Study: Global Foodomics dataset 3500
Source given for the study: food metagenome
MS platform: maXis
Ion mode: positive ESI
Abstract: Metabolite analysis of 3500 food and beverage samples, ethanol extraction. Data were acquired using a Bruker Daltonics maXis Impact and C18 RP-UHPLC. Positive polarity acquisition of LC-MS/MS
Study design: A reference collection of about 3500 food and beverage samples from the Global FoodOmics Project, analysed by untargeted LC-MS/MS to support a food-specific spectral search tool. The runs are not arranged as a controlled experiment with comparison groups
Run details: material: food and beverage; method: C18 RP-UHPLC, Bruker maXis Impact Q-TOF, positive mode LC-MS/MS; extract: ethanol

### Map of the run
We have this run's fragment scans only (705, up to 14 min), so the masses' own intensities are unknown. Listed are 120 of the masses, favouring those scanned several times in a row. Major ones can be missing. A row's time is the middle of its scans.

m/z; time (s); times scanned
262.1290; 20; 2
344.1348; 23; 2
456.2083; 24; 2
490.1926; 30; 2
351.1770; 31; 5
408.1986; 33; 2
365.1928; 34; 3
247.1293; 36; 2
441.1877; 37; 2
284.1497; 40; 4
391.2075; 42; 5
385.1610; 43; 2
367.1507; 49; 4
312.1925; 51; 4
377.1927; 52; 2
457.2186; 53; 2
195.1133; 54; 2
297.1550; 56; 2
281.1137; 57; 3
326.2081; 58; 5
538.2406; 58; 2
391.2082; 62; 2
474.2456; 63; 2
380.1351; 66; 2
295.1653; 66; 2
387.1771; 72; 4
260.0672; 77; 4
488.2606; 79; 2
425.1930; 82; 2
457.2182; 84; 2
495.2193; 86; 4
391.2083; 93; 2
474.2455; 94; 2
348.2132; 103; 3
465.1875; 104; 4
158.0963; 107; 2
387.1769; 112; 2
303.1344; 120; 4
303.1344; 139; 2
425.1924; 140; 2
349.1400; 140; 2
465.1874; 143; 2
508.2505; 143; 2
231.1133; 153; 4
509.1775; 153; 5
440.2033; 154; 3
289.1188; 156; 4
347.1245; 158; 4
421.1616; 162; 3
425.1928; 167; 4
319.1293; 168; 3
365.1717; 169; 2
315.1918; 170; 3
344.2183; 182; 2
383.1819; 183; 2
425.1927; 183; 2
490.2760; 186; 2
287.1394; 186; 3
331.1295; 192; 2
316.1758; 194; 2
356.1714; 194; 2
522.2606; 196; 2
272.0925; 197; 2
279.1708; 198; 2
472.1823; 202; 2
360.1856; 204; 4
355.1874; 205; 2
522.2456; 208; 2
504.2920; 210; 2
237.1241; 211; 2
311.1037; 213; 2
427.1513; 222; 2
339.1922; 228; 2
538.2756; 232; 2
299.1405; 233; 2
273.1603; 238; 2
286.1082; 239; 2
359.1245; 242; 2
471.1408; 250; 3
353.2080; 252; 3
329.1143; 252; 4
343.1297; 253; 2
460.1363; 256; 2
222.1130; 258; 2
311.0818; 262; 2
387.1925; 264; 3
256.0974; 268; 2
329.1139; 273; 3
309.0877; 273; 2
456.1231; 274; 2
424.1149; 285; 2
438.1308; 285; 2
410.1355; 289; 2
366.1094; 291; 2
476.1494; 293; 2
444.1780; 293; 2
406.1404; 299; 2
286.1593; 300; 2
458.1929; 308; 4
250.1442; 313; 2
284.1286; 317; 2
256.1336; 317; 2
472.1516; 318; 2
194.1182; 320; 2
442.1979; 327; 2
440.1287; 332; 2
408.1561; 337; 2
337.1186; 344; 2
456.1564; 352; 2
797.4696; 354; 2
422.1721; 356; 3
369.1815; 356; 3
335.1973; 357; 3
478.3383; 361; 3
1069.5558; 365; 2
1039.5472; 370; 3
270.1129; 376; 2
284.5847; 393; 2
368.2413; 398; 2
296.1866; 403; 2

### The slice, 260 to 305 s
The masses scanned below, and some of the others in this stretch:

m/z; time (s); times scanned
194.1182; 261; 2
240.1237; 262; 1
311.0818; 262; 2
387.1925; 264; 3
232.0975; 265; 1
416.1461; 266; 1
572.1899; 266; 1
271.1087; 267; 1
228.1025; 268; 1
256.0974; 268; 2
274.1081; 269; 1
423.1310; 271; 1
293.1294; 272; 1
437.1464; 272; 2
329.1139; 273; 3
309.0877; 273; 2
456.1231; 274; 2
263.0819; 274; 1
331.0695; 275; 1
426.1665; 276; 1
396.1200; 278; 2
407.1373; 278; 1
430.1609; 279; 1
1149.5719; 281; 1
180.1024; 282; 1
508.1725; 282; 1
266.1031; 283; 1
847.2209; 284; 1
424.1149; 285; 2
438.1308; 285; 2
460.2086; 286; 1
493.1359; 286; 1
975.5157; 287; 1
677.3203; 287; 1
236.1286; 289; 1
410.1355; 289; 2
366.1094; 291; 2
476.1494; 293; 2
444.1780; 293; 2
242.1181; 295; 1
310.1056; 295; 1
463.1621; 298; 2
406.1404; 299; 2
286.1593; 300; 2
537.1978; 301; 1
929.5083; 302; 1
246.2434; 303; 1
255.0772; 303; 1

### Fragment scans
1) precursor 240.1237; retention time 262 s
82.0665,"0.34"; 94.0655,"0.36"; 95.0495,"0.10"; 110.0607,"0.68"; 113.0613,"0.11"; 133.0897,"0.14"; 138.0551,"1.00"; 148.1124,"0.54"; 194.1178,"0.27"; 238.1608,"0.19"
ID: Ion C12H18NO4+, likely [M+H]+ of C12H17NO4; structure open. (p = 0.90).
Peaks: m/z 94.0655 C6H8N+; m/z 95.0495 C6H7O+; m/z 110.0607 C6H8NO+; m/z 133.0897 C9H11N+•; m/z 138.0551 C7H8NO2+; m/z 148.1124 C10H14N+; m/z 194.1178 C11H16NO2+

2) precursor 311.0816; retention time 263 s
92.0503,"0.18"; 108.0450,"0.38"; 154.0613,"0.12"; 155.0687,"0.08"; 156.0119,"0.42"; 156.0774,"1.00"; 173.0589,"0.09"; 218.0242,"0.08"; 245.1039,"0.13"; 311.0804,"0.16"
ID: Likely Sulfadimethoxine, COc1cc(NS(=O)(=O)c2ccc(N)cc2)nc(OC)n1 (C12H14N4O4S, [M+H]+). (p = 0.79).
Ranked candidates for C12H14N4O4S [M+H]+: 0.79 Sulfadimethoxine, COc1cc(NS(=O)(=O)c2ccc(N)cc2)nc(OC)n1; 0.09 sulphamoprine, COc1cc(OC)nc(NS(=O)(=O)c2ccc(N)cc2)n1; 0.05 Sulfadoxine, COc1ncnc(NS(=O)(=O)c2ccc(N)cc2)c1OC; 0.07 other
Peaks: m/z 92.0503 C6H6N+ from *c1ccc(N)cc1; m/z 108.0450 C6H6NO+; m/z 154.0613 C6H8N3O2+ from *Nc1cc(OC)nc(OC)n1; m/z 156.0119 C6H6NO2S+ from *S(=O)(=O)c1ccc(N)cc1; m/z 156.0774 C6H10N3O2+ from *Nc1cc(OC)nc(OC)n1; m/z 218.0242 C6H8N3O4S+ from *S(=O)(=O)Nc1cc(OC)nc(OC)n1; m/z 245.1039 C12H13N4O2+; m/z 311.0804 precursor

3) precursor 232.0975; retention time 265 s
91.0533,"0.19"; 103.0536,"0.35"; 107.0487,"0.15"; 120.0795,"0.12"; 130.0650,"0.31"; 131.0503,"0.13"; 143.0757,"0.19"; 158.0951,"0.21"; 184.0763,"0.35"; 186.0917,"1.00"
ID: Losses from the precursor: CH2O2 to 186.0917, C5H7NO3 to 103.0536. No formula scored well. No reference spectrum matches.

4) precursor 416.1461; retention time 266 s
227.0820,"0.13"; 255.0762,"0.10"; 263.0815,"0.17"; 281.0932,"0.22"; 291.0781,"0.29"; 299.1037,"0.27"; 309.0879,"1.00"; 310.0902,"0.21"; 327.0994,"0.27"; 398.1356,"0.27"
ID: Ion C20H22N3O7+, likely [M+H]+ of C20H21N3O7; structure open. (p = 0.78).
Peaks: m/z 227.0820 C13H11N2O2+; m/z 255.0762 C14H11N2O3+; m/z 263.0815 C16H11N2O2+; m/z 281.0932 C16H13N2O3+; m/z 291.0781 C17H11N2O3+; m/z 299.1037 C16H15N2O4+; m/z 309.0879 C17H13N2O4+; m/z 327.0994 C17H15N2O5+; m/z 398.1356 C20H20N3O6+

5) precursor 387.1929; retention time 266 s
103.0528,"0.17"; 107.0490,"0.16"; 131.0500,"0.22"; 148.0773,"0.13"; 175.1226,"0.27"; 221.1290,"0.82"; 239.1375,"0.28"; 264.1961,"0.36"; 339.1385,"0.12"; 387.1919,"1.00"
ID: Best ion formula, uncertain: C21H27N2O5+. This scan alone may not settle the call. (p = 0.74).
Peaks: m/z 107.0490 C7H7O+; m/z 131.0500 C9H7O+; m/z 175.1226 C11H15N2+; m/z 221.1290 C12H17N2O2+; m/z 387.1919 precursor

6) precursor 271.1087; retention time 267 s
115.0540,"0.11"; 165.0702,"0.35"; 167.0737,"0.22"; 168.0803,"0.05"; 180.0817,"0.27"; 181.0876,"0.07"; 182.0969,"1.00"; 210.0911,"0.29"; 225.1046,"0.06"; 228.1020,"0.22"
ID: Best ion formula, uncertain: C15H15N2O3+. This scan alone may not settle the call. (p = 0.68).
Ranked candidates for C15H14N2O3 [M+H]+: 0.21 Cuscutamine, O=C(O)C1Cc2c([nH]c3ccccc23)C2CCC(=O)N12; 0.04 O=C(O)C1c2[nH]c3ccccc3c2C2CCCN1C2=O; 0.75 other
Peaks: m/z 115.0540 C9H7+; m/z 165.0702 C13H9+; m/z 167.0737 C12H9N+•; m/z 168.0803 C12H10N+; m/z 180.0817 C13H10N+; m/z 182.0969 C13H12N+; m/z 210.0911 C14H12NO+; m/z 228.1020 C14H14NO2+

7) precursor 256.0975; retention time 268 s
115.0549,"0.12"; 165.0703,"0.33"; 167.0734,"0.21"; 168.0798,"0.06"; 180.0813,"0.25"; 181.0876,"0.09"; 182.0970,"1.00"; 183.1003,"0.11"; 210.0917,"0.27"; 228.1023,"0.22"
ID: [M+H]+ of C15H13NO3; best candidate, uncertain: O=Cc1ccc2n1C(Cc1ccccc1)C(=O)OC2. (p = 0.54).
Ranked candidates for C15H13NO3 [M+H]+: 0.54 O=Cc1ccc2n1C(Cc1ccccc1)C(=O)OC2; 0.04 O=C(O)Cc1cc2c([nH]1)C(=O)c1ccccc1CC2; 0.42 other
Peaks: m/z 115.0549 C9H7+; m/z 165.0703 C13H9+; m/z 167.0734 C12H9N+•; m/z 180.0813 C13H10N+; m/z 182.0970 C13H12N+; m/z 210.0917 C14H12NO+; m/z 228.1023 C14H14NO2+

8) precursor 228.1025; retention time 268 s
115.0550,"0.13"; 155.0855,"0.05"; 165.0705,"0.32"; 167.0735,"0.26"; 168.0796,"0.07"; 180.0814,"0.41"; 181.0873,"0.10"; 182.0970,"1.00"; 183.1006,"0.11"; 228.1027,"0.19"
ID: Ion formula C14H14NO2+; adduct and structure open. (p = 1.00).
Peaks: m/z 115.0550 C9H7+; m/z 155.0855 C12H11+; m/z 165.0705 C13H9+; m/z 167.0735 C12H9N+•; m/z 180.0814 C13H10N+; m/z 182.0970 C13H12N+; m/z 228.1027 precursor

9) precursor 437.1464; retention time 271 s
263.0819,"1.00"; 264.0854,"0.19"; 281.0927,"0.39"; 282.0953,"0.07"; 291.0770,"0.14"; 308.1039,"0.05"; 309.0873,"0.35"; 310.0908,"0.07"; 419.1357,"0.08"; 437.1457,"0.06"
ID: Ion C22H21N4O6+, likely [M+H]+ of C22H20N4O6; structure open. (p = 0.98).
Ranked candidates for C22H20N4O6 [M+H]+: 0.22 NC(=O)CCC(NC(=O)c1cc2c([nH]c3ccccc32)c(-c2ccc(CO)o2)n1)C(=O)O (in silico); 0.78 other
Peaks: m/z 263.0819 C16H11N2O2+; m/z 281.0927 C16H13N2O3+; m/z 291.0770 C17H11N2O3+; m/z 308.1039 C17H14N3O3+; m/z 309.0873 C17H13N2O4+; m/z 419.1357 C22H19N4O5+; m/z 437.1457 precursor

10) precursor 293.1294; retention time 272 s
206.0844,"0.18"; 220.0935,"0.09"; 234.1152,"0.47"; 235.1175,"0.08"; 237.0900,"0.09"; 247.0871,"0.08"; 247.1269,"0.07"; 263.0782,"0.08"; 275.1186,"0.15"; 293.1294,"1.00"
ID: Best ion formula, uncertain: C18H17N2O2+. (p = 0.85).
Ranked candidates for C18H16N2O2 [M+H]+: 0.16 Endophenazine A, CC(C)=CCc1cccc2nc3cccc(C(=O)O)c3nc12; 0.84 other
Peaks: m/z 206.0844 C14H10N2+•; m/z 234.1152 C16H14N2+•; m/z 247.0871 C16H11N2O+; m/z 275.1186 C18H15N2O+; m/z 293.1294 precursor

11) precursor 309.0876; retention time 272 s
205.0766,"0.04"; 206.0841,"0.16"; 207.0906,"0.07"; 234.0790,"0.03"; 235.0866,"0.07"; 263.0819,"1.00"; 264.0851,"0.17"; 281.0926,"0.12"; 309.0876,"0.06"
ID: Ion formula C17H13N2O4+; adduct and structure open. (p = 1.00). Likely class: Harmala alkaloids.
Peaks: m/z 205.0766 C14H9N2+; m/z 206.0841 C14H10N2+•; m/z 235.0866 C15H11N2O+; m/z 263.0819 C16H11N2O2+; m/z 281.0926 C16H13N2O3+; m/z 309.0876 precursor

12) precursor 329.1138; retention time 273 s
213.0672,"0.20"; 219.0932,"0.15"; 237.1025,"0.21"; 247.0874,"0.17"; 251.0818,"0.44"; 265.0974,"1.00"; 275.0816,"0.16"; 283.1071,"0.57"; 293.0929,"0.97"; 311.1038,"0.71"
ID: Ion C17H17N2O5+, likely [M+H]+ of C17H16N2O5; structure open. (p = 0.99). Likely class: Harmala alkaloids.
Ranked candidates for C17H16N2O5 [M+H]+: 0.17 O=C(O)c1cc2c([nH]c3ccccc32)c(C(=O)CCC(O)CO)n1 (in silico); 0.83 other
Peaks: m/z 213.0672 C12H9N2O2+; m/z 219.0932 C15H11N2+; m/z 237.1025 C15H13N2O+; m/z 247.0874 C16H11N2O+; m/z 251.0818 C15H11N2O2+; m/z 265.0974 C16H13N2O2+; m/z 275.0816 C17H11N2O2+; m/z 293.0929 C17H13N2O3+; m/z 311.1038 C17H15N2O4+

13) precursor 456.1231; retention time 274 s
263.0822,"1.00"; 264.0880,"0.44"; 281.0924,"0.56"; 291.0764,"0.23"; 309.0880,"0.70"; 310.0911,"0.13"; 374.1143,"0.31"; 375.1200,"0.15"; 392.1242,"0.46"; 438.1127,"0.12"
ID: Best ion formula, uncertain: C22H22N3O6S+. (p = 0.56).
Peaks: m/z 263.0822 C16H11N2O2+; m/z 281.0924 C16H13N2O3+; m/z 291.0764 C17H11N2O3+; m/z 309.0880 C17H13N2O4+; m/z 374.1143 C21H16N3O4+; m/z 392.1242 C21H18N3O5+; m/z 438.1127 C22H20N3O5S+

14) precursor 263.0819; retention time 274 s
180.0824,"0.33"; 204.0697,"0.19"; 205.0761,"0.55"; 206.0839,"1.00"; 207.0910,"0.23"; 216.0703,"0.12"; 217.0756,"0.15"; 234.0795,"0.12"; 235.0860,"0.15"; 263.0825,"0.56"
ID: Ion C16H11N2O2+, likely [M+H]+ of C16H10N2O2; structure open. (p = 0.95).
Ranked candidates for C16H10N2O2 [M+H]+: 0.35 Styelsamine C, O=Cc1cc(O)c2nccc3c2c1Nc1ccccc1-3; 0.07 3,8-dihydroindolo[7,6-g]indole-1,6-dicarbaldehyde, O=Cc1c[nH]c2c1ccc1c2ccc2c(C=O)c[nH]c21; 0.06 2,3-bis(furan-2-yl)quinoxaline, c1coc(-c2nc3ccccc3nc2-c2ccco2)c1; 0.52 other
Peaks: m/z 204.0697 C14H8N2+•; m/z 205.0761 C14H9N2+; m/z 206.0839 C14H10N2+•; m/z 234.0795 C15H10N2O+•; m/z 263.0825 precursor

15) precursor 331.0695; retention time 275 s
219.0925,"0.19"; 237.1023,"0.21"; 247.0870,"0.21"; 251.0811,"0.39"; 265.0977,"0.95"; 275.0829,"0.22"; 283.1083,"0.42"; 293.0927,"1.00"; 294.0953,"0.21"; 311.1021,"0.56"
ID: Ion formula C17H12N2NaO4+; adduct and structure open. Another ion of the same compound would help confirm this. Much of the strong signal is not assigned to this ion.

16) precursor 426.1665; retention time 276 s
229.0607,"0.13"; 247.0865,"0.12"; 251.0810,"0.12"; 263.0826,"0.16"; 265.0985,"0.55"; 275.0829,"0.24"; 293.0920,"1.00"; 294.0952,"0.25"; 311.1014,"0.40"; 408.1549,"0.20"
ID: Best ion formula, uncertain: C22H24N3O6+. (p = 0.70).
Peaks: m/z 229.0607 C12H9N2O3+; m/z 247.0865 C16H11N2O+; m/z 263.0826 C16H11N2O2+; m/z 265.0985 C16H13N2O2+; m/z 275.0829 C17H11N2O2+; m/z 293.0920 C17H13N2O3+

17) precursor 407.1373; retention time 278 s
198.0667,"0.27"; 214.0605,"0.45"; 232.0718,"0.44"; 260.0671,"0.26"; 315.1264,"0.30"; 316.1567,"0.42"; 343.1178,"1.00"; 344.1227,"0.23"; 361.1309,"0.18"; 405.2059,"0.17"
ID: Ion C21H19N4O5+, likely [M+H]+ of C21H18N4O5; structure open. (p = 0.80).
Peaks: m/z 198.0667 C11H8N3O+; m/z 232.0718 C11H10N3O3+; m/z 260.0671 C12H10N3O4+; m/z 343.1178 C17H17N3O5+•; m/z 361.1309 C20H17N4O3+

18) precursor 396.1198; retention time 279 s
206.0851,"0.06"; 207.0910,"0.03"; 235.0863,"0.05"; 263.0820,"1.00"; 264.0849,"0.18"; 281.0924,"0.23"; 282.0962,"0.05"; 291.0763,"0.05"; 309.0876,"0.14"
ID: Ion C20H18N3O6+, likely [M+H]+ of C20H17N3O6; structure open. (p = 0.91).
Ranked candidates for C20H17N3O6 [M+H]+: 0.20 O=C(NC(CO)C(=O)O)c1cc2c([nH]c3ccccc32)c(-c2ccc(CO)o2)n1 (in silico); 0.80 other
Peaks: m/z 235.0863 C15H11N2O+; m/z 263.0820 C16H11N2O2+; m/z 281.0924 C16H13N2O3+; m/z 291.0763 C17H11N2O3+; m/z 309.0876 C17H13N2O4+

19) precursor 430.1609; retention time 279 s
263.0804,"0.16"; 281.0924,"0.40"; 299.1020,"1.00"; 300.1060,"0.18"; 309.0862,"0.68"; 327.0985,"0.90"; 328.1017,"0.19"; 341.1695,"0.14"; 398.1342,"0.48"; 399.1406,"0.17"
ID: Best ion formula, uncertain: C21H24N3O7+.

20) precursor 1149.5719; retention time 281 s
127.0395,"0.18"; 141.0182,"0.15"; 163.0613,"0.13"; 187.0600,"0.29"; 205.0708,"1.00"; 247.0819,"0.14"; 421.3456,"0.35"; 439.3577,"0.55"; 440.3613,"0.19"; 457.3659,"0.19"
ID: [M+H]+ of C55H88O25; a weak lead is CC(=O)OC1C(OC2OC(C)C(O)C(O)C2O)C(C)(C)CC2C3=CCC4C5(C)CCC(OC6OC(C(=O)O)C(O)C(OC7OC(CO)C(O)C7O)C6OC6OC(CO)C(O)C(O)C6O)C(C)(C)C5CCC4(C)C3(C)CC(O)C21CO or something close to it. (p = 0.51).
Peaks: m/z 127.0395 C6H7O3+; m/z 141.0182 C6H5O4+; m/z 163.0613 C6H11O5+; m/z 187.0600 C8H11O5+; m/z 205.0708 C8H13O6+; m/z 247.0819 C10H15O7+; m/z 439.3577 C30H47O2+

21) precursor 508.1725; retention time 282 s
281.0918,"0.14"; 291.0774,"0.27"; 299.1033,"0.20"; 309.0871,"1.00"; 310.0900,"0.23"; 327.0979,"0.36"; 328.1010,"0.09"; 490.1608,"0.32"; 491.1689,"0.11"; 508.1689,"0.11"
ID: Ion C26H26N3O8+, likely [M+H]+ of C26H25N3O8; structure open. (p = 0.97).
Peaks: m/z 291.0774 C17H11N2O3+; m/z 299.1033 C16H15N2O4+; m/z 309.0871 C17H13N2O4+; m/z 327.0979 C17H15N2O5+; m/z 490.1608 C26H24N3O7+; m/z 491.1689 C26H25N3O7+•; m/z 508.1689 precursor

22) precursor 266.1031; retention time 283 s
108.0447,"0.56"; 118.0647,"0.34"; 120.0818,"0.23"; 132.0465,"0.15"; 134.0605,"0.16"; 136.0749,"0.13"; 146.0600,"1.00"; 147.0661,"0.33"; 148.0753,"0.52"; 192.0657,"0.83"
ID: Ion C13H16NO5+, likely [M+H]+ of C13H15NO5; structure open. (p = 0.91).
Peaks: m/z 108.0447 C6H6NO+; m/z 118.0647 C8H8N+; m/z 120.0818 C8H10N+; m/z 134.0605 C8H8NO+; m/z 146.0600 C9H8NO+; m/z 148.0753 C9H10NO+; m/z 192.0657 C10H10NO3+

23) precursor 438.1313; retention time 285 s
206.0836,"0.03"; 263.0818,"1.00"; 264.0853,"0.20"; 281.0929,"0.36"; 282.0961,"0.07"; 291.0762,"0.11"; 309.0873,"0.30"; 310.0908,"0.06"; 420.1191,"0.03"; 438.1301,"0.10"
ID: Ion C22H20N3O7+, likely [M+H]+ of C22H19N3O7; structure open. (p = 0.95).
Ranked candidates for C22H19N3O7 [M+H]+: 0.21 O=C(O)CCC(NC(=O)c1cc2c([nH]c3ccccc32)c(-c2ccc(CO)o2)n1)C(=O)O (in silico); 0.79 other
Peaks: m/z 263.0818 C16H11N2O2+; m/z 281.0929 C16H13N2O3+; m/z 309.0873 C17H13N2O4+; m/z 438.1301 precursor

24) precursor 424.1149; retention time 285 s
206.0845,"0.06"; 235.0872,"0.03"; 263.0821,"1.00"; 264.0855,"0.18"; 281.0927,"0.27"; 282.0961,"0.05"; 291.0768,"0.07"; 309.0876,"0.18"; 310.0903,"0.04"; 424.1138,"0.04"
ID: Ion C21H18N3O7+, likely [M+H]+ of C21H17N3O7; structure open. (p = 0.85).
Ranked candidates for C21H17N3O7 [M+H]+: 0.17 O=C(O)CC(NC(=O)c1cc2c([nH]c3ccccc32)c(-c2ccc(CO)o2)n1)C(=O)O (in silico); 0.83 other
Peaks: m/z 263.0821 C16H11N2O2+; m/z 281.0927 C16H13N2O3+; m/z 291.0768 C17H11N2O3+; m/z 309.0876 C17H13N2O4+; m/z 424.1138 precursor

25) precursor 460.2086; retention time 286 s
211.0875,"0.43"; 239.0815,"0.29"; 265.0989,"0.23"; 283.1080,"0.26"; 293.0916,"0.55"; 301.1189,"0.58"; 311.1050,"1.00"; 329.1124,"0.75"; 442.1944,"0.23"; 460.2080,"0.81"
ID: Best ion formula, uncertain: C23H30N3O7+.

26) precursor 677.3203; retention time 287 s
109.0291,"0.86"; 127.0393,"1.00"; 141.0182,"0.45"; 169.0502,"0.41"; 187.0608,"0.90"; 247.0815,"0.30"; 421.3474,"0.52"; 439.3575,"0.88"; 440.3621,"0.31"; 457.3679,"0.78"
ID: Low-mass fragments fit 169.0502 C8H9O4+, 127.0393 C6H7O3+, 109.0291 C6H5O2+. No formula scored well. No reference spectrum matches.

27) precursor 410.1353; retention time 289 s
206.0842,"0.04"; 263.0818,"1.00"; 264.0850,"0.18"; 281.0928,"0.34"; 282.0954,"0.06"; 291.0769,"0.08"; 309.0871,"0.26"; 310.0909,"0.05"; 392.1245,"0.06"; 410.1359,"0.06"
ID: Ion C21H20N3O6+, likely [M+H]+ of C21H19N3O6; structure open. (p = 0.95).
Ranked candidates for C21H19N3O6 [M+H]+: 0.16 CC(O)C(NC(=O)c1cc2c([nH]c3ccccc32)c(-c2ccc(CO)o2)n1)C(=O)O (in silico); 0.84 other
Peaks: m/z 263.0818 C16H11N2O2+; m/z 281.0928 C16H13N2O3+; m/z 291.0769 C17H11N2O3+; m/z 309.0871 C17H13N2O4+; m/z 392.1245 C21H18N3O5+; m/z 410.1359 precursor

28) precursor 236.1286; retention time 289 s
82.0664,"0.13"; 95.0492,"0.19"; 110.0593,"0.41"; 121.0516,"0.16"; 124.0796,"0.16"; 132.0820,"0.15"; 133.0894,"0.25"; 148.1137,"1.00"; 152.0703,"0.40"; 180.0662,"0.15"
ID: Best ion formula, uncertain: C13H18NO3+. Another ion of the same compound would help confirm this.

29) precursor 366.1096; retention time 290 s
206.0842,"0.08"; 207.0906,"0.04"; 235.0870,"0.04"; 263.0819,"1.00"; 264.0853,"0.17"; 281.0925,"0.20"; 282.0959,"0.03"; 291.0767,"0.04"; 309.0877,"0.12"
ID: Ion C19H16N3O5+, likely [M+H]+ of C19H15N3O5; structure open. (p = 0.96).
Ranked candidates for C19H15N3O5 [M+H]+: 0.18 O=C(O)CNC(=O)c1cc2c([nH]c3ccccc32)c(-c2ccc(CO)o2)n1 (in silico); 0.82 other
Peaks: m/z 235.0870 C15H11N2O+; m/z 263.0819 C16H11N2O2+; m/z 281.0925 C16H13N2O3+; m/z 291.0767 C17H11N2O3+; m/z 309.0877 C17H13N2O4+

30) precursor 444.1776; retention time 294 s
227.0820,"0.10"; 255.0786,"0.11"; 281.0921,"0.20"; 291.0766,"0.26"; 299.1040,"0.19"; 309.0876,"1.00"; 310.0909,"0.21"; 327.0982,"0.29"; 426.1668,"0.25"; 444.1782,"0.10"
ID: Ion C22H26N3O7+, likely [M+H]+ of C22H25N3O7; structure open. (p = 0.95).
Peaks: m/z 227.0820 C13H11N2O2+; m/z 281.0921 C16H13N2O3+; m/z 299.1040 C16H15N2O4+; m/z 309.0876 C17H13N2O4+; m/z 327.0982 C17H15N2O5+; m/z 426.1668 C22H24N3O6+; m/z 444.1782 precursor

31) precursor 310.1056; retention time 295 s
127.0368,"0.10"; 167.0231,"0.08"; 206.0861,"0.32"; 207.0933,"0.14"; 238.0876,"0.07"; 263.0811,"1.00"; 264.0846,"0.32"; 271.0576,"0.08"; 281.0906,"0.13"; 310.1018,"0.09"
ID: Ion formula C16H17NNaO4+; adduct and structure open. Another ion of the same compound would help confirm this. Much of the strong signal is not assigned to this ion.

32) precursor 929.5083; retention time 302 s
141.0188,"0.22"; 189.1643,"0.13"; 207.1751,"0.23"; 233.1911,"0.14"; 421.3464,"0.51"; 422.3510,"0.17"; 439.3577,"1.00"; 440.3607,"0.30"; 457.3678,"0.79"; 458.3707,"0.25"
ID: Ion C47H77O18+, likely [M+H]+ of C47H76O18; structure open. (p = 0.99).
Ranked candidates for C47H76O18 [M+H]+: 0.28 CC1OC(OC2C(OC3C(OC4CCC5(C)C(CCC6(C)C5CC=C5C7CC(C)(CO)CC(O)C7(C)CCC56C)C4(C)CO)OC(C(=O)O)C(O)C3O)OCC(O)C2O)C(O)C(O)C1O; 0.03 CC1OC(OC2C(OC3C(OC4CCC5(C)C(CCC6(C)C5CC=C5C7CC(C)(C)C(O)C(O)C7(C)CCC56C)C4(C)CO)OC(C(=O)O)C(O)C3O)OCC(O)C2O)C(O)C(O)C1O; 0.69 other
Peaks: m/z 141.0188 C6H5O4+; m/z 189.1643 C14H21+; m/z 207.1751 C14H23O+; m/z 233.1911 C16H25O+; m/z 421.3464 C30H45O+; m/z 439.3577 C30H47O2+; m/z 457.3678 C30H49O3+

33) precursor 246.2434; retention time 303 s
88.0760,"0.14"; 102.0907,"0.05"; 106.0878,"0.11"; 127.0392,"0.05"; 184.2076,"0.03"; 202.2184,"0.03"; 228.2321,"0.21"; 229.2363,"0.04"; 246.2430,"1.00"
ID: Ion formula C14H32NO2+; adduct and structure open. This scan alone may not settle the call. (p = 0.94).
Ranked candidates for C14H28O2 [M+NH4]+: 0.27 Myristic acid, CCCCCCCCCCCCCC(=O)O; 0.73 other
Peaks: m/z 88.0760 C4H10NO+; m/z 102.0907 C5H12NO+; m/z 228.2321 C14H30NO+; m/z 246.2430 precursor

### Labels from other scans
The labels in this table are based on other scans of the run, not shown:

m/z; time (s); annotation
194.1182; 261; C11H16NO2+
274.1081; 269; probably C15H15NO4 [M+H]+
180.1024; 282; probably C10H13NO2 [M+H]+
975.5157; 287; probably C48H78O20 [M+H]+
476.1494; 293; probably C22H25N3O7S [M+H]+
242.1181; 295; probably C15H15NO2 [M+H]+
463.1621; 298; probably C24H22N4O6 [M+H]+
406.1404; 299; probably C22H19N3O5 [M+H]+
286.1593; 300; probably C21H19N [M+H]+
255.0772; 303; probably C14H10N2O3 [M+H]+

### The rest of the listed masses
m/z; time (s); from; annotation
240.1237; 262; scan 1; probably C12H17NO4 [M+H]+
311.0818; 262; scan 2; likely Sulfadimethoxine, C12H14N4O4S [M+H]+, often an added standard
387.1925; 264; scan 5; tentatively C21H27N2O5+
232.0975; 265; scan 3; unknown
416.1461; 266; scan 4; probably C20H21N3O7 [M+H]+
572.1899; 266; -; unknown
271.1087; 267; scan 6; tentatively C15H15N2O3+
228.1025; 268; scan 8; C14H14NO2+
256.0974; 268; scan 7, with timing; tentatively O=Cc1ccc2n1C(Cc1ccccc1)C(=O)OC2, C15H13NO3 [M+H]+, though it may just be [M+H-H2O]+ of the molecule that gives 274.1081 (C15H15NO4)
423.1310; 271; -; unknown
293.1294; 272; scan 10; tentatively C18H17N2O2+
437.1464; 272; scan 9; probably C22H20N4O6 [M+H]+
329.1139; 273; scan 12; probably C17H16N2O5 [M+H]+
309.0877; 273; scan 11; C17H13N2O4+
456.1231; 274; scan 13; tentatively C22H22N3O6S+
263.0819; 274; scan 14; probably C16H10N2O2 [M+H]+
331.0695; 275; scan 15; probably C17H12N2NaO4+ (the spectrum may be mixed)
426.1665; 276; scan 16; tentatively C22H24N3O6+
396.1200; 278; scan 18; probably C20H17N3O6 [M+H]+
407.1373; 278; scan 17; probably C21H18N4O5 [M+H]+
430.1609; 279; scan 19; tentatively C21H24N3O7+
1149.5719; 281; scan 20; tentatively CC(=O)OC1C(OC2OC(C)C(O)C(O)C2O)C(C)(C)CC2C3=CCC4C5(C)CCC(OC6OC(C(=O)O)C(O)C(OC7OC(CO)C(O)C7O)C6OC6OC(CO)C(O)C(O)C6O)C(C)(C)C5CCC4(C)C3(C)CC(O)C21CO or an isomer, C55H88O25 [M+H]+
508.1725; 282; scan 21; probably C26H25N3O8 [M+H]+
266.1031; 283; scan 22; probably C13H15NO5 [M+H]+
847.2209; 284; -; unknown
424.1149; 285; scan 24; probably C21H17N3O7 [M+H]+
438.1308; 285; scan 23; probably C22H19N3O7 [M+H]+
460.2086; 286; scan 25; tentatively C23H30N3O7+
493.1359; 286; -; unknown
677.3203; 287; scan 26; unknown
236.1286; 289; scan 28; tentatively C13H18NO3+
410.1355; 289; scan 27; probably C21H19N3O6 [M+H]+
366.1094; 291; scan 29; probably C19H15N3O5 [M+H]+
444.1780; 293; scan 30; probably C22H25N3O7 [M+H]+
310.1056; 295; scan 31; probably C16H17NNaO4+ (the spectrum may be mixed)
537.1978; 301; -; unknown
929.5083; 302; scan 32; probably C47H76O18 [M+H]+
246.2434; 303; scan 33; probably C14H32NO2+